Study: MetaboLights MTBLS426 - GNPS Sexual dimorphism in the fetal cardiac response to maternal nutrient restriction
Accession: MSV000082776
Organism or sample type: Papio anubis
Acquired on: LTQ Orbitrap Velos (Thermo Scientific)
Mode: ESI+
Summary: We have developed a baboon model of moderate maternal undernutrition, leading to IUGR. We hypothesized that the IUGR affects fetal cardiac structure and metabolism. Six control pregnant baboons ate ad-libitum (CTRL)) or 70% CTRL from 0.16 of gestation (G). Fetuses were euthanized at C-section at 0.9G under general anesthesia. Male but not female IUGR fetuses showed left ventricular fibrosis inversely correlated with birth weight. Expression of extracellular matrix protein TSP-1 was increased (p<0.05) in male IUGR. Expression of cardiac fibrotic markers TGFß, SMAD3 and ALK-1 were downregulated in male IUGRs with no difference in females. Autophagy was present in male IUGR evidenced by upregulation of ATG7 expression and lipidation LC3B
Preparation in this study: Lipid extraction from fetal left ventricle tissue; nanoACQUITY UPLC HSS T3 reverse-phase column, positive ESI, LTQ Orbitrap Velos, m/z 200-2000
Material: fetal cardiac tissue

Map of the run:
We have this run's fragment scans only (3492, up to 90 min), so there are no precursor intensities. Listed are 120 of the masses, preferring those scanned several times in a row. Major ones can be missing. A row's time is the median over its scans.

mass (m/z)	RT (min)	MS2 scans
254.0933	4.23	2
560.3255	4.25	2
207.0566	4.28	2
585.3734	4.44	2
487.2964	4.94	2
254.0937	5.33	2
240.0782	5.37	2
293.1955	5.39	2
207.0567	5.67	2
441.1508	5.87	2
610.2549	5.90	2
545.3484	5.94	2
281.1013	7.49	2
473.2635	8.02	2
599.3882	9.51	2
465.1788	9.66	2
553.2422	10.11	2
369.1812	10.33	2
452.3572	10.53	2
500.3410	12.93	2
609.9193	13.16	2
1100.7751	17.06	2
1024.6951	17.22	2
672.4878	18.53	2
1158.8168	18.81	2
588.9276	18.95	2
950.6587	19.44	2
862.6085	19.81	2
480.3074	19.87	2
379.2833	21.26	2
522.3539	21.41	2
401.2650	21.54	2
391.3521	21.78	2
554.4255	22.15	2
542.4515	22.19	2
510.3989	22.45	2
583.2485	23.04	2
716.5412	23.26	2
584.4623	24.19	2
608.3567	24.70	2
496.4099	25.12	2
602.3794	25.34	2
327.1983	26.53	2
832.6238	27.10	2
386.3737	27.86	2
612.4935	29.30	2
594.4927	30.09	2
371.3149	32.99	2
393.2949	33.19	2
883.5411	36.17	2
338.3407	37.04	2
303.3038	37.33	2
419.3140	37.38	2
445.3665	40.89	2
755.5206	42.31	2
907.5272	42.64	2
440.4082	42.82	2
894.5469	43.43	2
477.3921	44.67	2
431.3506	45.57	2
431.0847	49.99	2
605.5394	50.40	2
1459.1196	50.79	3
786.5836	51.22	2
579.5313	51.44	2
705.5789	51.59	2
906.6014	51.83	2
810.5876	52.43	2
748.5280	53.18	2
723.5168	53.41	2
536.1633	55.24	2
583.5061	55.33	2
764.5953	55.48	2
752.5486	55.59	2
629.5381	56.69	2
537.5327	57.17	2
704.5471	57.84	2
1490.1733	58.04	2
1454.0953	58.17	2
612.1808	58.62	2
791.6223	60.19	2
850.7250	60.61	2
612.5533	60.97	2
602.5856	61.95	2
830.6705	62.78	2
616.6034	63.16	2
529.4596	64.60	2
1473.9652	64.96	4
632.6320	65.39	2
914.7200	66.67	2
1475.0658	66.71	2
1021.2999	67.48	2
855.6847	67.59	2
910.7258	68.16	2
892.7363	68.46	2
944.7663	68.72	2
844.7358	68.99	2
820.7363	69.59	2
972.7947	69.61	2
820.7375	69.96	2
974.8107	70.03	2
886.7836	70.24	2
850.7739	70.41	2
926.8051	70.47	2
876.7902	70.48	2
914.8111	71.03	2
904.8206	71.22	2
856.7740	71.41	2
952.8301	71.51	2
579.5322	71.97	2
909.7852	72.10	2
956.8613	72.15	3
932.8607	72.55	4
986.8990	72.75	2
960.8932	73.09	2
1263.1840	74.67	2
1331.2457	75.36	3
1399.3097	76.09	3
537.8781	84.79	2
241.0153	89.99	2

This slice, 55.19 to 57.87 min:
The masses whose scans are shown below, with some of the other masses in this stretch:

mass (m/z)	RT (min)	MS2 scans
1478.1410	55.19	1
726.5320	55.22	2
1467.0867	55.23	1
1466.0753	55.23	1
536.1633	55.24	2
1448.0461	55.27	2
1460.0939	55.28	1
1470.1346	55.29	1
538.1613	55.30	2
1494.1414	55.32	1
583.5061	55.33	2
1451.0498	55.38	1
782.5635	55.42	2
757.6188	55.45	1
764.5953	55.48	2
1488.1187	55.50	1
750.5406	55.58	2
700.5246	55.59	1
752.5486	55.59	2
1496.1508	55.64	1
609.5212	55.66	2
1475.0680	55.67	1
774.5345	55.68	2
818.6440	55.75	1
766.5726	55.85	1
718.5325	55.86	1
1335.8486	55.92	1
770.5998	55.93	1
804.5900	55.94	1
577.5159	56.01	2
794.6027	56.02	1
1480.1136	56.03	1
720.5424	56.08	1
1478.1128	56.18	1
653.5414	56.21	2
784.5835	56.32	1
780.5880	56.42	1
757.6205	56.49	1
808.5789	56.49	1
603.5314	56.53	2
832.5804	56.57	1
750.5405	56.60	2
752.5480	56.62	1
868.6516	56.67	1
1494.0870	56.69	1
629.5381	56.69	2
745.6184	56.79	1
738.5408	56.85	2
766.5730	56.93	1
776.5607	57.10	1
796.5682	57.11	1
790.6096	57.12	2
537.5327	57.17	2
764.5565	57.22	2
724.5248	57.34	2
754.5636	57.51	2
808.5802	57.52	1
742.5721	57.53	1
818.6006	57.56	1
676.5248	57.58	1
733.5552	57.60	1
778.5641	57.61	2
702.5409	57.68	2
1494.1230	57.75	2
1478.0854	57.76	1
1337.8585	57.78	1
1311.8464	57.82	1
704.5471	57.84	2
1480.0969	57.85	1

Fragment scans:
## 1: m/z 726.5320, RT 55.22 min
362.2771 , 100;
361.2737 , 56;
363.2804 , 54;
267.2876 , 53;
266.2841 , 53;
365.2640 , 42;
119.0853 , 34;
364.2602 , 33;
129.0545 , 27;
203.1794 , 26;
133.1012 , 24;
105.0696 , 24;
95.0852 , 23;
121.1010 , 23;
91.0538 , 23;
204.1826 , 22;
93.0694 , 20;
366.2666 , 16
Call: Tentative composition C41H75NO7P+. The selected precursor is its M+2 isotope peak. Estimated probability 0.63.

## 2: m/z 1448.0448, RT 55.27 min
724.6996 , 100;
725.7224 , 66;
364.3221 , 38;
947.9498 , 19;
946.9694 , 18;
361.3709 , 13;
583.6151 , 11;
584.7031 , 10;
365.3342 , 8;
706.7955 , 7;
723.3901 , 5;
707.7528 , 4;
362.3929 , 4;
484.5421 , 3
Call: Tentative composition C82H149N2O14P2+. This ion alone may not settle the call. Some main peaks are unassigned, so the spectrum may be mixed.

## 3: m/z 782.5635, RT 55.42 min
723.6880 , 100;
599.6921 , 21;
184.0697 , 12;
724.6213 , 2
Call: Ion formula C42H82NNaO8P+; adduct and structure open. This scan alone may not settle the call. Some main peaks are unassigned, so the spectrum may be mixed.

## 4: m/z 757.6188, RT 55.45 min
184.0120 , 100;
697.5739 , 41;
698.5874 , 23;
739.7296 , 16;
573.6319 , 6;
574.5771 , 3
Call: Formula candidates: C43H86N2O6P+ 0.21. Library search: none.

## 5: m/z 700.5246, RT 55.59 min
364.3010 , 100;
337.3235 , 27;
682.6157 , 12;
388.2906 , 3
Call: Ion formula C39H75NO7P+; adduct and structure open. Estimated probability 0.95. Class: Glycerophospholipids. This scan alone may not settle the call.
Fragment ions:
  364.3010 C26H38N+

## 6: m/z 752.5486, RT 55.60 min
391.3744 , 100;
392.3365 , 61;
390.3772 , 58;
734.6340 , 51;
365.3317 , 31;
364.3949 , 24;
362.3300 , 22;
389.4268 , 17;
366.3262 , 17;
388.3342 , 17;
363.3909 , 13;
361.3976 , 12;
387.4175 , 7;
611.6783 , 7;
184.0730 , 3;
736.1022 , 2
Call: Tentative composition C43H77NO7P+. The selected precursor is its M+2 isotope peak.

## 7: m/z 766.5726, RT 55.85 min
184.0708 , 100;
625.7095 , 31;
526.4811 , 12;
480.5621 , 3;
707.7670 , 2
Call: Tentative composition C44H81NO7P+. This scan alone may not settle the call.

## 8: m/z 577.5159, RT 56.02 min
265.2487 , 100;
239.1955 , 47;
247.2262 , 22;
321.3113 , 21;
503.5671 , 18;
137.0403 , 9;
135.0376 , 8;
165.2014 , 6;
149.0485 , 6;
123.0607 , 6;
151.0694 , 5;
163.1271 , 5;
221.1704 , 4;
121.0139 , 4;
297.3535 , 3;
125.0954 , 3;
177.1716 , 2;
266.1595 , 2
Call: Tentative composition C37H69O4+. Some main peaks are unassigned, so the spectrum may be mixed.

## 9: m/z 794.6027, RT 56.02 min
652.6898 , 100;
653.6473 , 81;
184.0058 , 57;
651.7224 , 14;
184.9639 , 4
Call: Tentative composition C46H85NO7P+. Estimated probability 0.59.

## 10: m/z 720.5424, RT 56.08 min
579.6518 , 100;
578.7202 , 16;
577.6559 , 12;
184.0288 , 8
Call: Tentative composition C39H77NO8P+. The selected precursor is its M+2 isotope peak.

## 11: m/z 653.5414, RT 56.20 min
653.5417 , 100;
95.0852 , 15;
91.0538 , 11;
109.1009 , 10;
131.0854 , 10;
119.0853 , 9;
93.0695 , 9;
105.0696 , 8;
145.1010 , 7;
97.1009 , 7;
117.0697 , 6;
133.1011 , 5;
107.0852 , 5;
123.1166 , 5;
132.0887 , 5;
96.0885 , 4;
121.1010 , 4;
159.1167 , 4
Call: Fragments with one fitting formula: 159.1167 C12H15+, 145.1010 C11H13+, 133.1011 C10H13+, 131.0854 C10H11+, 123.1166 C9H15+, 121.1010 C9H13+, 119.0853 C9H11+, 117.0697 C9H9+, 109.1009 C8H13+, 107.0852 C8H11+, 105.0696 C8H9+, 97.1009 C7H13+, 95.0852 C7H11+, 93.0695 C7H9+, 91.0538 C7H7+. Formula: undetermined. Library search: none.

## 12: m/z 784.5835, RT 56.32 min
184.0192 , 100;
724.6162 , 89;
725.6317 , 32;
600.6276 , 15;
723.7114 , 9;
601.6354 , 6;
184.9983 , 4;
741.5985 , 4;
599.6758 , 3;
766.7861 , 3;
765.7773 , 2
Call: Tentative composition C44H83NO8P+. This scan alone may not settle the call. Some main peaks are unassigned, so the spectrum may be mixed.

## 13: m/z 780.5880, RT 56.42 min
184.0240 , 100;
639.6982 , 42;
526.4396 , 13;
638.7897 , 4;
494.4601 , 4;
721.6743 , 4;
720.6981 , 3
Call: Tentative composition C45H83NO7P+.

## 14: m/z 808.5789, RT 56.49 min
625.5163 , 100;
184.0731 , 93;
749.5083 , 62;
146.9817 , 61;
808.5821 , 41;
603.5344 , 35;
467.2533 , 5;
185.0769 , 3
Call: Tentative composition C44H84NNaO8P+. Estimated probability 0.77.
Fragment ions:
  808.5821 C44H84NNaO8P+ (precursor)
  749.5083 C41H75NaO8P+
  467.2533 C23H41NaO6P+
  146.9817 C2H5NaO4P+

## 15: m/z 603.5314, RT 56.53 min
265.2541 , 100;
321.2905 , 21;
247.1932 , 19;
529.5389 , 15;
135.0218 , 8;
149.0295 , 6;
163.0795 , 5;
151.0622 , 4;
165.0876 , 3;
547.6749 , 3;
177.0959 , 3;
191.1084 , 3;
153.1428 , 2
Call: Ion formula C39H71O4+; adduct and structure open. This scan alone may not settle the call.

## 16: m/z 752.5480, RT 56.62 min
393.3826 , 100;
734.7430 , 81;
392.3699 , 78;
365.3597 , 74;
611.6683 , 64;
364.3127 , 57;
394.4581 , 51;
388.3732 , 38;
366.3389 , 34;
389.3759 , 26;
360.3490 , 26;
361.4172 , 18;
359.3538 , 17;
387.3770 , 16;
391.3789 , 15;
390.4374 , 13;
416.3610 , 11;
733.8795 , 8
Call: Ion formula C43H77NO7P+; adduct and structure open. The selected precursor is its M+2 isotope peak.

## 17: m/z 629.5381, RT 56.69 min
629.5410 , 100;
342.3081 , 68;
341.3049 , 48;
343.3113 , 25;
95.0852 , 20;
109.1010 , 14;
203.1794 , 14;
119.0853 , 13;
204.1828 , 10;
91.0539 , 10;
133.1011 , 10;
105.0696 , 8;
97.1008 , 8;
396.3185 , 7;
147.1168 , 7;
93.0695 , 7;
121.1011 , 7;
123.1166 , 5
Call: Fragments with one fitting formula: 147.1168 C11H15+, 133.1011 C10H13+, 123.1166 C9H15+, 121.1011 C9H13+, 119.0853 C9H11+, 109.1010 C8H13+, 105.0696 C8H9+, 97.1008 C7H13+, 95.0852 C7H11+, 93.0695 C7H9+, 91.0539 C7H7+. Formula: undetermined. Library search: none.

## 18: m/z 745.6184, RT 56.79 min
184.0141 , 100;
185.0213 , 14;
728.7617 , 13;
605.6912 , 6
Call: Tentative composition C42H86N2O6P+.

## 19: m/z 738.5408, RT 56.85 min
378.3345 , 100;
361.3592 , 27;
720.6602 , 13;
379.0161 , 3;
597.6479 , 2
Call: Ion formula C42H77NO7P+; adduct and structure open. This scan alone may not settle the call. Estimated probability 0.98.
Fragment ions:
  378.3345 C24H44NO2+

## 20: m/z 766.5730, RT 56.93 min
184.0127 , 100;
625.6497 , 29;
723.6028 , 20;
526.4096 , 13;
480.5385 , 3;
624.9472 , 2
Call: Likely the lipid PC 36:3 (C44H82NO8P, [M+H-H2O]+). Estimated probability 0.70.

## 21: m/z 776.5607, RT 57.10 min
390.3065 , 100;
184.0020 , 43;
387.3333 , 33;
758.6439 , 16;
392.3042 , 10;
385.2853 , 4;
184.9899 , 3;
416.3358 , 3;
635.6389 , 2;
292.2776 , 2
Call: Tentative composition C45H79NO7P+. This scan alone may not settle the call. Estimated probability 0.64.

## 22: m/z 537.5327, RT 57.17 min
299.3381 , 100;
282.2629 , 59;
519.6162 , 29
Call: Ion formula C34H69N2O2+; adduct and structure open. This scan alone may not settle the call. Some main peaks are unassigned, so the spectrum may be mixed.

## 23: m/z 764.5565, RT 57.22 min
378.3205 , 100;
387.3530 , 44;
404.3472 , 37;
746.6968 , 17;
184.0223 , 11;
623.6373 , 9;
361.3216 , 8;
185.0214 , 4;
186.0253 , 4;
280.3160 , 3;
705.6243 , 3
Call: Tentative composition C44H79NO7P+. This scan alone may not settle the call.

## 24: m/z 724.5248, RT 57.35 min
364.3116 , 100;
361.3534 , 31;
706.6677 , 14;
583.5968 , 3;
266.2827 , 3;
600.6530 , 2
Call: Ion formula C41H75NO7P+; adduct and structure open. Estimated probability 0.98. Class: Glycerophospholipids. This scan alone may not settle the call.

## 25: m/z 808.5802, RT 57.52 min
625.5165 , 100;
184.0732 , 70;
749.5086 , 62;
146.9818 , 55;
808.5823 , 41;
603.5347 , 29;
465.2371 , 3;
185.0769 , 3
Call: Tentative composition C44H84NNaO8P+. Estimated probability 0.77. Class: Glycerophospholipids.
Fragment ions:
  808.5823 C44H84NNaO8P+ (precursor)
  749.5086 C41H75NaO8P+
  146.9818 C2H5NaO4P+

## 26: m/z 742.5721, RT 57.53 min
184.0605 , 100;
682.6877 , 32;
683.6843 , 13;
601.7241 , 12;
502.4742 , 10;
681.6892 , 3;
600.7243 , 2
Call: Tentatively the lipid PC 34:1 (C42H82NO8P, [M+H-H2O]+). Estimated probability 0.70.
Fragment ions:
  184.0605 C8H10NO4+

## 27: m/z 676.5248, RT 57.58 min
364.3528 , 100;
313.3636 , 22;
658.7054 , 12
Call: Ion formula C37H75NO7P+; adduct and structure open. This scan alone may not settle the call. Some main peaks are unassigned, so the spectrum may be mixed.

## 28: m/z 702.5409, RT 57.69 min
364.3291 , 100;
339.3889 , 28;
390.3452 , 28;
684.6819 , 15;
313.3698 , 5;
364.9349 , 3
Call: Ion formula C39H77NO7P+; adduct and structure open. This scan alone may not settle the call. Some main peaks are unassigned, so the spectrum may be mixed.

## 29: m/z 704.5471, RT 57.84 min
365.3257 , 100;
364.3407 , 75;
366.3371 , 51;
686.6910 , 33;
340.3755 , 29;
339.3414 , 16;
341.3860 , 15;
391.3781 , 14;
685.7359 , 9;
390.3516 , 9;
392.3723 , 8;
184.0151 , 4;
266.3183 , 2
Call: Tentative composition C39H77NO7P+. The selected precursor is its M+2 isotope peak.

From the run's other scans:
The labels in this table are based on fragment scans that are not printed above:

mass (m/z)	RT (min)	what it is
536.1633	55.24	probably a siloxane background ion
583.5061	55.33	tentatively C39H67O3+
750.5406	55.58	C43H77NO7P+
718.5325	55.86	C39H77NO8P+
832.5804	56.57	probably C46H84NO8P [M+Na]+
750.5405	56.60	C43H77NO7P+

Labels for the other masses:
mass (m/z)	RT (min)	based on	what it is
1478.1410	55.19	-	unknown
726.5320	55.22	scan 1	perhaps an isotope peak of C41H75NO7P+
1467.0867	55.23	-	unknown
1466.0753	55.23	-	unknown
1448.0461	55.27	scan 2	tentatively C82H149N2O14P2+ (the spectrum may be mixed)
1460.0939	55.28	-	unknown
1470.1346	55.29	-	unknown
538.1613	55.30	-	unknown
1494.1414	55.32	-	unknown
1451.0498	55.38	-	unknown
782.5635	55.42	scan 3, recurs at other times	probably C42H82NNaO8P+ (the spectrum may be mixed) (perhaps background, or a peak's tail)
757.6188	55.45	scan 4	unknown
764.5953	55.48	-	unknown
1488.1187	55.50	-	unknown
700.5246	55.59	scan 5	probably C39H75NO7P+
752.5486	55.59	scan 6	perhaps an isotope peak of C43H77NO7P+
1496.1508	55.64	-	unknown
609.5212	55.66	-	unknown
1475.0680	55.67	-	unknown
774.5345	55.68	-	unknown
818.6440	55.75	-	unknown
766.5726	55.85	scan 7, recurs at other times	tentatively C44H81NO7P+ (perhaps background, or a peak's tail)
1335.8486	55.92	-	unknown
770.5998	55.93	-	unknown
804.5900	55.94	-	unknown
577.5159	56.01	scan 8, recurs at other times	tentatively C37H69O4+ (the spectrum may be mixed) (perhaps background, or a peak's tail)
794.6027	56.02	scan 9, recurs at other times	tentatively C46H85NO7P+ (perhaps background, or a peak's tail)
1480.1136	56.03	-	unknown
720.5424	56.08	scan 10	perhaps an isotope peak of C39H77NO8P+
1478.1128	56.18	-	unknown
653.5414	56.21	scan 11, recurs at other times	unknown (perhaps background, or a peak's tail)
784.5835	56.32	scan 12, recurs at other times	tentatively C44H83NO8P+ (the spectrum may be mixed) (perhaps background, or a peak's tail)
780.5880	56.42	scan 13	tentatively C45H83NO7P+
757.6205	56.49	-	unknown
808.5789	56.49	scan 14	tentatively C44H84NNaO8P+
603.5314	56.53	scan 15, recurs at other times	probably C39H71O4+ (perhaps background, or a peak's tail)
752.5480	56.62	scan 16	perhaps an isotope peak of C43H77NO7P+
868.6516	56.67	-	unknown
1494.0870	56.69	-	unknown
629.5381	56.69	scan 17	unknown
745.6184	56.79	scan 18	tentatively C42H86N2O6P+
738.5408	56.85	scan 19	probably C42H77NO7P+
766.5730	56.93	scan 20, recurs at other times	likely PC 36:3, C44H82NO8P [M+H-H2O]+ (perhaps background, or a peak's tail)
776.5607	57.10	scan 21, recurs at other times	tentatively C45H79NO7P+ (perhaps background, or a peak's tail)
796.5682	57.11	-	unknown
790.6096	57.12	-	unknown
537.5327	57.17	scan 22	probably C34H69N2O2+ (the spectrum may be mixed)
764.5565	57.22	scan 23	tentatively C44H79NO7P+
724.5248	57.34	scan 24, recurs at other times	probably C41H75NO7P+ (perhaps background, or a peak's tail)
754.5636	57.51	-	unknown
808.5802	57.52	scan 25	tentatively C44H84NNaO8P+
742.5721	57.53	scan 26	tentatively PC 34:1, C42H82NO8P [M+H-H2O]+
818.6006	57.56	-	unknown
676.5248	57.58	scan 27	probably C37H75NO7P+ (the spectrum may be mixed)
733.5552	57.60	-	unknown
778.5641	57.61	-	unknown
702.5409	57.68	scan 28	probably C39H77NO7P+ (the spectrum may be mixed)
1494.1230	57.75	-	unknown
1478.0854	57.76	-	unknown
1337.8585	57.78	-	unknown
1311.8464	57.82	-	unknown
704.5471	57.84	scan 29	perhaps an isotope peak of C39H77NO7P+
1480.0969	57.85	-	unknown